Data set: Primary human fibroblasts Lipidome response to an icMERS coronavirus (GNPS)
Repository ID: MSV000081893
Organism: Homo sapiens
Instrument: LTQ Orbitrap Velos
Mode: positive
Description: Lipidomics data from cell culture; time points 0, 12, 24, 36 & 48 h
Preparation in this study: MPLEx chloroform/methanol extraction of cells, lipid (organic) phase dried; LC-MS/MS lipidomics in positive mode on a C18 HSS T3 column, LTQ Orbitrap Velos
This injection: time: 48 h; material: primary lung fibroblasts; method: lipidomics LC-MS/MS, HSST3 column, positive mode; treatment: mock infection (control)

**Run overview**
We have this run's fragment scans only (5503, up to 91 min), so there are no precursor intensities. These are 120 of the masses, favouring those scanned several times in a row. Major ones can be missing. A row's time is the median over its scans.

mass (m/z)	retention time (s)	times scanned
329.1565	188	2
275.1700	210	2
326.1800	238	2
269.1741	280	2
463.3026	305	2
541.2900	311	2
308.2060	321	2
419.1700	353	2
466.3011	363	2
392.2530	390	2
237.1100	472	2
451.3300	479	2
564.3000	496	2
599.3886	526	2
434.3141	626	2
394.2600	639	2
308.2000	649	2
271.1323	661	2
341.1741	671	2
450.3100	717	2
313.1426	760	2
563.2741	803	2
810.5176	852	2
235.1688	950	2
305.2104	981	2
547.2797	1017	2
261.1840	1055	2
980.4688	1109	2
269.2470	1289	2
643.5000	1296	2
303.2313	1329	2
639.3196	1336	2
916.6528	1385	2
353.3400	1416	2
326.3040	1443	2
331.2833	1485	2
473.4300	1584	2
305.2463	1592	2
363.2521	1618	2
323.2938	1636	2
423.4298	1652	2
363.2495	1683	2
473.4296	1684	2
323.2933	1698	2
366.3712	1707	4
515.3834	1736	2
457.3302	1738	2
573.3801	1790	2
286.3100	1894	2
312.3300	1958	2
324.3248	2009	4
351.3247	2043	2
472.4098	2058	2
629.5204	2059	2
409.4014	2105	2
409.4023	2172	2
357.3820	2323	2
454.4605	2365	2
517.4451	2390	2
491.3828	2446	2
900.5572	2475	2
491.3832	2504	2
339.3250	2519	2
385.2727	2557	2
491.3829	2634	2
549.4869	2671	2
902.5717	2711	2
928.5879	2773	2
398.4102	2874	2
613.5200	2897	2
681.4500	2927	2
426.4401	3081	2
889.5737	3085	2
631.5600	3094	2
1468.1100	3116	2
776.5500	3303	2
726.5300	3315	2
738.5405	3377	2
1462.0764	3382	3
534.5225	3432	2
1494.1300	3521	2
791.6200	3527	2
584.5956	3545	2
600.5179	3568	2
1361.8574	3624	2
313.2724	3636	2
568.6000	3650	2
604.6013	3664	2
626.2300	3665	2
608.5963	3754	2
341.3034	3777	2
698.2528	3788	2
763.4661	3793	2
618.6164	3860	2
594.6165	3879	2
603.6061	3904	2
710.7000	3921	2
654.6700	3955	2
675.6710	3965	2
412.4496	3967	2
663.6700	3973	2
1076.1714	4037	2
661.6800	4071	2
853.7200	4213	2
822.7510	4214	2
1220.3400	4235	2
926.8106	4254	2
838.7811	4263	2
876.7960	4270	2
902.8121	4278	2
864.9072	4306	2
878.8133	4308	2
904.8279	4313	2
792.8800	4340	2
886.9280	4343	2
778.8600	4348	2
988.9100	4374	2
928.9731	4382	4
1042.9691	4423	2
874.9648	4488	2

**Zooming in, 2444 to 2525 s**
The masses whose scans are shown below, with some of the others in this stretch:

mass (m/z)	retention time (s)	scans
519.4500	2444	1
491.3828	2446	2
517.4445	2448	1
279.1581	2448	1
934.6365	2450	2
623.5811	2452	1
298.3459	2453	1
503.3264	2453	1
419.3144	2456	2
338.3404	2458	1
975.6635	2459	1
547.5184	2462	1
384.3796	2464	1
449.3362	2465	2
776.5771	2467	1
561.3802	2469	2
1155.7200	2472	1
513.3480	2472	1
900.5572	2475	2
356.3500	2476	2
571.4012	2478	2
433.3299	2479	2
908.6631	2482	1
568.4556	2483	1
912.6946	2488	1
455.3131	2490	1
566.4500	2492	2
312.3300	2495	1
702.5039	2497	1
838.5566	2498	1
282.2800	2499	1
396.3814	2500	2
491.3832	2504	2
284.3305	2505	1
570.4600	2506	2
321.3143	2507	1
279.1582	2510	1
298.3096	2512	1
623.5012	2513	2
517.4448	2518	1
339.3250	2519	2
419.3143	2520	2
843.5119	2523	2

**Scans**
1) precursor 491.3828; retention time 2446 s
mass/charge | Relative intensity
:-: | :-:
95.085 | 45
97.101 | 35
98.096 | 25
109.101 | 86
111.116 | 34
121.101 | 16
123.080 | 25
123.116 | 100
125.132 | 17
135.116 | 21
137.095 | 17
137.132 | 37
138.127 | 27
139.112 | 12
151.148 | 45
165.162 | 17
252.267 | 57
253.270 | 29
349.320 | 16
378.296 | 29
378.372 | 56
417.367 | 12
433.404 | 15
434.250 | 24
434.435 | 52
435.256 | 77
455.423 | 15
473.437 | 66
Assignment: Low-mass fragments fit 151.148 C11H19+, 139.112 C9H15O+, 138.127 C9H16N+, 137.132 C10H17+, 135.116 C10H15+, 125.132 C9H17+, 123.116 C9H15+, 121.101 C9H13+, 111.116 C8H15+, 109.101 C8H13+, 98.096 C6H12N+, 97.101 C7H13+, 95.085 C7H11+. Formula: undetermined. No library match.

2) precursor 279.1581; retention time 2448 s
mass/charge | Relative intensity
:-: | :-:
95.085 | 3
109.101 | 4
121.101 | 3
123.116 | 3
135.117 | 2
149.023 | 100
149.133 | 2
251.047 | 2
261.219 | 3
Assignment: [M+H]+ of C16H22O4. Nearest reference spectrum Dibutyl phthalate, CCCCOC(=O)c1ccccc1C(=O)OCCCC; the fit is partial, so an isomer is as likely. Class: Benzenoids / Benzene and substituted derivatives.
Peak assignments: 95.085 C7H11+ | 109.101 C8H13+ | 121.101 C9H13+ | 123.116 C9H15+ | 135.117 C10H15+ | 149.023 C8H5O3+

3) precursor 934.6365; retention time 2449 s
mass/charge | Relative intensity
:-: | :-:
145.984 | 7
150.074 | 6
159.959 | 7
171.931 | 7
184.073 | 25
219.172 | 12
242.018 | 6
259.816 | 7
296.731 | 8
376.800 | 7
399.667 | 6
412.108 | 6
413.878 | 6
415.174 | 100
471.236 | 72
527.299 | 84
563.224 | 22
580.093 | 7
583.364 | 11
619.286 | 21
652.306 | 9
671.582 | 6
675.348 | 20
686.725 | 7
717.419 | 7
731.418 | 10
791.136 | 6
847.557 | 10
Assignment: Tentatively CC(C)(C)c1cc(CCC(=O)OCC(CO)(COC(=O)CCc2cc(C(C)(C)C)c(O)c(C(C)(C)C)c2)COC(=O)CCc2cc(C(C)(C)C)c(O)c(C(C)(C)C)c2)cc(C(C)(C)C)c1O or a related isomer (C56H84O10, [M+NH4]+).
Peak assignments: 415.174 C23H27O7+ | 471.236 C27H35O7+ | 527.299 C31H43O7+ | 671.582 C40H79O7+
Candidates for C56H84O10 [M+NH4]+, with the chance of each: 0.38 CC(C)(C)c1cc(CCC(=O)OCC(CO)(COC(=O)CCc2cc(C(C)(C)C)c(O)c(C(C)(C)C)c2)COC(=O)CCc2cc(C(C)(C)C)c(O)c(C(C)(C)C)c2)cc(C(C)(C)C)c1O | 0.62 none of these

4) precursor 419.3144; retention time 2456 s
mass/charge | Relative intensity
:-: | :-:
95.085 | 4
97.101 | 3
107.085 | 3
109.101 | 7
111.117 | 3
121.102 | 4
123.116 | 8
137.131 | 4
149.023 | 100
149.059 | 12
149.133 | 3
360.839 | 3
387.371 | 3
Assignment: Likely formula C26H42O4 ([M+H]+, ion C26H43O4+).
Peak assignments: 95.085 C7H11+ | 109.101 C8H13+ | 123.116 C9H15+ | 149.023 C8H5O3+ | 149.059 C9H9O2+
Candidates for C26H42O4 [M+H]+, with the chance of each: 0.24 Diisononyl phthalate, CC(C)CCCCCCOC(=O)c1ccccc1C(=O)OCCCCCCC(C)C | 0.07 2-(16-methylheptadecoxycarbonyl)benzoic acid, CC(C)CCCCCCCCCCCCCCCOC(=O)c1ccccc1C(=O)O | 0.06 2-octadecoxycarbonylbenzoic acid, CCCCCCCCCCCCCCCCCCOC(=O)c1ccccc1C(=O)O | 0.04 Octyl decyl phthalate, CCCCCCCCCCOC(=O)c1ccccc1C(=O)OCCCCCCCC | 0.03 bis(2,3-dimethylheptan-2-yl) benzene-1,2-dicarboxylate, CCCCC(C)C(C)(C)OC(=O)c1ccccc1C(=O)OC(C)(C)C(C)CCCC | 0.56 none of these

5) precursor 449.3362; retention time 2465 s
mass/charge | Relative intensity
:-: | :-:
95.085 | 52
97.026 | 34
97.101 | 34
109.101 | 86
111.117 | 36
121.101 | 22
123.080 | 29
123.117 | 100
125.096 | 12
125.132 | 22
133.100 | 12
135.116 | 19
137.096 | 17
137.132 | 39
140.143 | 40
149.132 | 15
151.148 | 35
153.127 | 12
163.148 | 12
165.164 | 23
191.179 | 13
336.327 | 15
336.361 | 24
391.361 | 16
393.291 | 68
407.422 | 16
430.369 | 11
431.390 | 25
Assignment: Candidate ion formulas, none certain: C26H45N2O4+, score 0.57. Top candidate: [M+H]+ of C26H44N2O4. If C26H45N2O4+: fragment formulas: 336.327 C22H42NO+, 191.179 C14H23+, 165.164 C12H21+, 163.148 C12H19+, 153.127 C10H17O+, 151.148 C11H19+, 149.132 C11H17+, 140.143 C9H18N+, 137.132 C10H17+, 137.096 C9H13O+, 135.116 C10H15+, 133.100 C10H13+, 125.132 C9H17+, 125.096 C8H13O+, 123.117 C9H15+, 123.080 C8H11O+, 121.101 C9H13+, 111.117 C8H15+, 109.101 C8H13+, 97.101 C7H13+, 95.085 C7H11+. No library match.

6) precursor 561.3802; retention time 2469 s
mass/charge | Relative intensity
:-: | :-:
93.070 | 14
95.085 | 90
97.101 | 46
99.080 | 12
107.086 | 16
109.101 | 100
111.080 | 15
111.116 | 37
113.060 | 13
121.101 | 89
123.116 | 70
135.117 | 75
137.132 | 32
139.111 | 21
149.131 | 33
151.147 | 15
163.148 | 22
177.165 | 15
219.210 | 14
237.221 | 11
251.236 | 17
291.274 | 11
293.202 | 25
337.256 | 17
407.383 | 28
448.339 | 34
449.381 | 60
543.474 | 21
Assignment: Low-mass fragments fit 163.148 C12H19+, 151.147 C11H19+, 149.131 C11H17+, 137.132 C10H17+, 135.117 C10H15+, 123.116 C9H15+, 121.101 C9H13+, 113.060 C6H9O2+, 111.116 C8H15+, 109.101 C8H13+, 107.086 C8H11+, 97.101 C7H13+, 95.085 C7H11+, 93.070 C7H9+. Formula: undetermined. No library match.

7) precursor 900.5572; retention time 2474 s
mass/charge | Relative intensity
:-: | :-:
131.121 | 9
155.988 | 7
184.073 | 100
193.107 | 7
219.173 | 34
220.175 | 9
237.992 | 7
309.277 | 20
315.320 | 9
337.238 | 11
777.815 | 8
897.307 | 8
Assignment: Tentative composition C47H83NO13P+. This ion alone may not settle the call.
Peak assignments: 184.073 C5H15NO4P+ | 193.107 C8H17O5+ | 219.173 C15H23O+ | 309.277 C20H37O2+ | 337.238 C20H33O4+

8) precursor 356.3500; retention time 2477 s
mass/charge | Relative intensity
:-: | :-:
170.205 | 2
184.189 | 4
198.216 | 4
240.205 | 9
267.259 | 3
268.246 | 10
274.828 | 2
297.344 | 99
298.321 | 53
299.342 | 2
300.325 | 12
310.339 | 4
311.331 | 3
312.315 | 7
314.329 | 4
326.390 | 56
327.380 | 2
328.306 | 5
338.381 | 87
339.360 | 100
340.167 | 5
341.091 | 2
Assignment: Tentative composition C22H46NO2+. Much of the strong signal is not assigned to this ion.

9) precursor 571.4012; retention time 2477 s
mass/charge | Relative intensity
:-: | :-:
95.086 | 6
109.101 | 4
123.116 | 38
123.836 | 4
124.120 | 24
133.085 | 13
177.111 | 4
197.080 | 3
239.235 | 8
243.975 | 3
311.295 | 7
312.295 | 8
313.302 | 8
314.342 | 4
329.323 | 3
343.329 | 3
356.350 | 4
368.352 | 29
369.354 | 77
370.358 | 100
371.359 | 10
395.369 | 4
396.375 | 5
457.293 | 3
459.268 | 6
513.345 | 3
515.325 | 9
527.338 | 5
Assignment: Low-mass fragments fit 123.116 C9H15+, 95.086 C7H11+. Formula: undetermined. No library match.

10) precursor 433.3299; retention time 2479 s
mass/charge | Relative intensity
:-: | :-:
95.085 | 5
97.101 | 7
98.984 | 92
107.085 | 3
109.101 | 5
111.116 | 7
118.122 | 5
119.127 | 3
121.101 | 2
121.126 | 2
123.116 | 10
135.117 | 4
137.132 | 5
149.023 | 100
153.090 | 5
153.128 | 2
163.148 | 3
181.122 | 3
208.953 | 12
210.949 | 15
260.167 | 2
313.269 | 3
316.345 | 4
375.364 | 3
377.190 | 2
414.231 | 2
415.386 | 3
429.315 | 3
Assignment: Tentative composition C27H45O4+.

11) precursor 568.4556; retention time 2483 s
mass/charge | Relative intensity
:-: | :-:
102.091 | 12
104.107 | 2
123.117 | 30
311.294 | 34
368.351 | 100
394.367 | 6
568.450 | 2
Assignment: Likely formula C33H61NO6 ([M+H]+, ion C33H62NO6+). Likely class: Fatty Acyls.
Peak assignments: 102.091 C5H12NO+ | 123.117 C9H15+ | 311.294 C20H39O2+ | 368.351 C23H46NO2+ | 394.367 C25H48NO2+ | 568.450 C33H62NO6+ precursor
Candidates for C33H61NO6 [M+H]+, with the chance of each: 0.22 CCCCCCCCCCCCCCCCCC(=O)OCCN1C(C)(C)CC(OC(=O)CCC(=O)O)CC1(C)C (in silico) | 0.78 none of these

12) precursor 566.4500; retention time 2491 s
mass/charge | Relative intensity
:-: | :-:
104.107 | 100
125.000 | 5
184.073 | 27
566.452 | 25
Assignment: Composition C30H65NO6P+; not identified further. Likely class: Glycerophospholipids.
Peak assignments: 104.107 C5H14NO+ | 125.000 C2H6O4P+ | 184.073 C5H15NO4P+ | 566.452 C30H65NO6P+ precursor

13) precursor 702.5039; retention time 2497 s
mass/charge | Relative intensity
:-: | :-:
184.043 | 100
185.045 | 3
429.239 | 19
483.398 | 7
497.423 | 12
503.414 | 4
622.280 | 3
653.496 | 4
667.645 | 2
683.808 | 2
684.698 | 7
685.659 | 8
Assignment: Tentative composition C38H73NO8P+. A better scan would help confirm this.
Peak assignments: 429.239 C22H38O6P+

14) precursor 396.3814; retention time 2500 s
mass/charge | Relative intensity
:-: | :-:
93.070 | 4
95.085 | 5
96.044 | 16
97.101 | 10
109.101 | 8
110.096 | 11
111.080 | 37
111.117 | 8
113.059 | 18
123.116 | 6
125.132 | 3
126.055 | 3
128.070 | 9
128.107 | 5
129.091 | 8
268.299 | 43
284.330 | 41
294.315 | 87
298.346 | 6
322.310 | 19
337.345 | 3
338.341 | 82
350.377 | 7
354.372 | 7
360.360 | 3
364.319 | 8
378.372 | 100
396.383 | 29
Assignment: Formula only (level 4): C25H49NO2, [M+H]+.
Peak assignments: 95.085 C7H11+ | 96.044 C5H6NO+ | 97.101 C7H13+ | 109.101 C8H13+ | 110.096 C7H12N+ | 111.080 C7H11O+ | 111.117 C8H15+ | 113.059 C6H9O2+ | 123.116 C9H15+ | 128.070 C6H10NO2+ | 128.107 C7H14NO+ | 129.091 C7H13O2+ | 268.299 C18H38N+ | 284.330 C19H42N+ | 294.315 C20H40N+ | 298.346 C20H44N+ (C5H6O2 lost) | 322.310 C21H40NO+ (C4H10O lost) | 338.341 C22H44NO+ (C3H6O lost) | 350.377 C24H48N+ (CH2O2 lost) | 354.372 C23H48NO+ (C2H2O lost) | 378.372 C25H48NO+ (H2O lost) | 396.383 C25H50NO2+ precursor

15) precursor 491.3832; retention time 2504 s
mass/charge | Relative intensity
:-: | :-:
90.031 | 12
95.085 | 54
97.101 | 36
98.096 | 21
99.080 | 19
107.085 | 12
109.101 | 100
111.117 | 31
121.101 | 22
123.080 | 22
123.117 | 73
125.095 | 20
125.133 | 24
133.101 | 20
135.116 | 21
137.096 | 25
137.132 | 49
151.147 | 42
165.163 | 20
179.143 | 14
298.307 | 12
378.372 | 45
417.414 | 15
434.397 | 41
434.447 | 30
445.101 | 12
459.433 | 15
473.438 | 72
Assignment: Low-mass fragments fit 165.163 C12H21+, 151.147 C11H19+, 137.132 C10H17+, 137.096 C9H13O+, 135.116 C10H15+, 133.101 C10H13+, 125.133 C9H17+, 123.117 C9H15+, 121.101 C9H13+, 111.117 C8H15+, 109.101 C8H13+, 107.085 C8H11+, 99.080 C6H11O+, 98.096 C6H12N+, 97.101 C7H13+, 95.085 C7H11+. Formula: undetermined. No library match.

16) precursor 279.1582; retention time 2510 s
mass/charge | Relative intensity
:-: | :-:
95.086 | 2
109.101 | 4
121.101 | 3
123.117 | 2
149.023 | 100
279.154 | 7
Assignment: C16H22O4, [M+H]+: Dibutyl phthalate or an isomer (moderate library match). C(CCC)OC(=O)c1ccccc1C(=O)OCCCC.
Peak assignments: 95.086 C7H11+ | 109.101 C8H13+ | 121.101 C9H13+ | 123.117 C9H15+ | 149.023 C8H5O3+

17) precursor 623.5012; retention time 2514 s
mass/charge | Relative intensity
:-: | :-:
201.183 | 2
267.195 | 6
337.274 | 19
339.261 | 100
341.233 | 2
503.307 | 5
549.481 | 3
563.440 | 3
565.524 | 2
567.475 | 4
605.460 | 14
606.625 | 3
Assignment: Composition C41H67O4+; not identified further. A better scan would help confirm this. Much of the strong signal is not assigned to this ion.

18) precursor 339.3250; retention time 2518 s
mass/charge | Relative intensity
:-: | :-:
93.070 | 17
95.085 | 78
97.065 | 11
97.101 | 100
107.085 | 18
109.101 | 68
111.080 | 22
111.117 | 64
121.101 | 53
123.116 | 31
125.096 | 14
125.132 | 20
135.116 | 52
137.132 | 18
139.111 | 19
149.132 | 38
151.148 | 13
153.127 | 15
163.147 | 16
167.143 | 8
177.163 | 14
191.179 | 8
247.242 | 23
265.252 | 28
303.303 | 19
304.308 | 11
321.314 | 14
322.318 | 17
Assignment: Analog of Lactobacillic acid (CCCCCCC1CC1CCCCCCCCCC(=O)O); mass difference +42.0470, +C3H6. Formula C22H42O2, [M+H]+. The scaffold is a hypothesis.
Peak assignments: 93.070 C7H9+ | 95.085 C7H11+ | 97.065 C6H9O+ | 97.101 C7H13+ | 107.085 C8H11+ | 109.101 C8H13+ | 111.080 C7H11O+ | 111.117 C8H15+ | 121.101 C9H13+ | 123.116 C9H15+ | 125.096 C8H13O+ | 125.132 C9H17+ | 135.116 C10H15+ | 137.132 C10H17+ | 139.111 C9H15O+ | 149.132 C11H17+ | 151.148 C11H19+ | 153.127 C10H17O+ | 163.147 C12H19+ | 167.143 C11H19O+ | 177.163 C13H21+ | 303.303 C22H39+ (2 H2O lost) | 321.314 C22H41O+ (H2O lost)

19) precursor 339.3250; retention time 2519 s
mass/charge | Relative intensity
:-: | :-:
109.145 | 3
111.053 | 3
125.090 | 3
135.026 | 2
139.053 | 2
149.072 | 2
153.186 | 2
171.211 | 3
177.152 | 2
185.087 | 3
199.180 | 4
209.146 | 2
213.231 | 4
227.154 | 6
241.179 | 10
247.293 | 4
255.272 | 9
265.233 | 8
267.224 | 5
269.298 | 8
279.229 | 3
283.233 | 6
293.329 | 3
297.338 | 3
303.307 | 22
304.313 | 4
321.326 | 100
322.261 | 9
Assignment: Composition C22H43O2+; not identified further. A better scan would help confirm this. Much of the strong signal is not assigned to this ion.

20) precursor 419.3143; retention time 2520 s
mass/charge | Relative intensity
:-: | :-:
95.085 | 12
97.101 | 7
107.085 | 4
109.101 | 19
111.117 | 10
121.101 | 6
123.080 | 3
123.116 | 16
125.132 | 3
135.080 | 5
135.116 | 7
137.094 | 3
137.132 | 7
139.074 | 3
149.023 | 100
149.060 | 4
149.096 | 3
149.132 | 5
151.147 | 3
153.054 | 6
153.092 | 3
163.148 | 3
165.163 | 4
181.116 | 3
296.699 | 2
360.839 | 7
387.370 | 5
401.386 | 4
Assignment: Likely formula C26H42O4 ([M+H]+, ion C26H43O4+). Likely class: Benzene and substituted derivatives.
Peak assignments: 95.085 C7H11+ | 97.101 C7H13+ | 107.085 C8H11+ | 109.101 C8H13+ | 111.117 C8H15+ | 121.101 C9H13+ | 123.116 C9H15+ | 135.080 C9H11O+ | 135.116 C10H15+ | 137.132 C10H17+ | 149.023 C8H5O3+ | 149.060 C9H9O2+ | 149.132 C11H17+ | 153.054 C8H9O3+ | 165.163 C12H21+
Candidates for C26H42O4 [M+H]+, with the chance of each: 0.24 Diisononyl phthalate, CC(C)CCCCCCOC(=O)c1ccccc1C(=O)OCCCCCCC(C)C | 0.07 2-(16-methylheptadecoxycarbonyl)benzoic acid, CC(C)CCCCCCCCCCCCCCCOC(=O)c1ccccc1C(=O)O | 0.06 2-octadecoxycarbonylbenzoic acid, CCCCCCCCCCCCCCCCCCOC(=O)c1ccccc1C(=O)O | 0.04 Octyl decyl phthalate, CCCCCCCCCCOC(=O)c1ccccc1C(=O)OCCCCCCCC | 0.03 bis(2,3-dimethylheptan-2-yl) benzene-1,2-dicarboxylate, CCCCC(C)C(C)(C)OC(=O)c1ccccc1C(=O)OC(C)(C)C(C)CCCC | 0.56 none of these

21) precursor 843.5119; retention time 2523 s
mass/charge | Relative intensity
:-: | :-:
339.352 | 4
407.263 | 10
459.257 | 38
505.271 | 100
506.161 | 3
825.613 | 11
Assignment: Tentative composition C46H77NaO10P+.
Peak assignments: 505.271 C28H42O6P+

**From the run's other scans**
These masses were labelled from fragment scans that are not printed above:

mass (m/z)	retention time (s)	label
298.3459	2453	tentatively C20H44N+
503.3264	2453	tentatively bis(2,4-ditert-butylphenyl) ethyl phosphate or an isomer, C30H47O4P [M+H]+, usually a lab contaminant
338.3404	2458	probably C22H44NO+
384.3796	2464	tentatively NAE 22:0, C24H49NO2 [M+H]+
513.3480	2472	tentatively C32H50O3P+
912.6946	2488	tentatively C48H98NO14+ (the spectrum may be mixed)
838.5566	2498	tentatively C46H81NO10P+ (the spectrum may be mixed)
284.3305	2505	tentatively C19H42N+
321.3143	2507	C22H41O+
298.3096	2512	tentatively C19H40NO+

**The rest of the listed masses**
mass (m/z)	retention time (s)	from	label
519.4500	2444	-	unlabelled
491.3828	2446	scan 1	unlabelled
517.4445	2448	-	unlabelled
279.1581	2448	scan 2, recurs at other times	tentatively Dibutyl phthalate or an isomer, C16H22O4 [M+H]+, usually a lab contaminant (perhaps background, or a peak's tail)
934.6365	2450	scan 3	tentatively CC(C)(C)c1cc(CCC(=O)OCC(CO)(COC(=O)CCc2cc(C(C)(C)C)c(O)c(C(C)(C)C)c2)COC(=O)CCc2cc(C(C)(C)C)c(O)c(C(C)(C)C)c2)cc(C(C)(C)C)c1O or an isomer, C56H84O10 [M+NH4]+, usually a lab contaminant
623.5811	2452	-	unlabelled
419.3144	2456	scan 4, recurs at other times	probably C26H42O4 [M+H]+ (perhaps background, or a peak's tail)
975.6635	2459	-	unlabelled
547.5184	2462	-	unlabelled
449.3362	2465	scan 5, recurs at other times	unlabelled (perhaps background, or a peak's tail)
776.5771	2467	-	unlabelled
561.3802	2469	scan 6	unlabelled
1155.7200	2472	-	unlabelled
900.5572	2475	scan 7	tentatively C47H83NO13P+
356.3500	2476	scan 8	tentatively C22H46NO2+ (the spectrum may be mixed)
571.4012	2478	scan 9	unlabelled
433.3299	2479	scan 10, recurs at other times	tentatively C27H45O4+ (perhaps background, or a peak's tail)
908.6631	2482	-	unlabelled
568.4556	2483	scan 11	probably C33H61NO6 [M+H]+
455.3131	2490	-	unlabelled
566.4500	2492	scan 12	C30H65NO6P+
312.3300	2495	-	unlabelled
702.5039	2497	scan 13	tentatively C38H73NO8P+
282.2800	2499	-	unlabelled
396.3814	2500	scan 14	probably C25H49NO2 [M+H]+
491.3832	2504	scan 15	unlabelled
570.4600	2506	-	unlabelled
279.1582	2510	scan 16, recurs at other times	tentatively Dibutyl phthalate or an isomer, C16H22O4 [M+H]+, usually a lab contaminant (perhaps background, or a peak's tail)
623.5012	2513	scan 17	probably C41H67O4+ (the spectrum may be mixed)
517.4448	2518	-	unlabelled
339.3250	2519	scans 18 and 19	probably C22H42O2 [M+H]+
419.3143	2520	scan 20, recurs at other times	probably C26H42O4 [M+H]+ (perhaps background, or a peak's tail)
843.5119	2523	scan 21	tentatively C46H77NaO10P+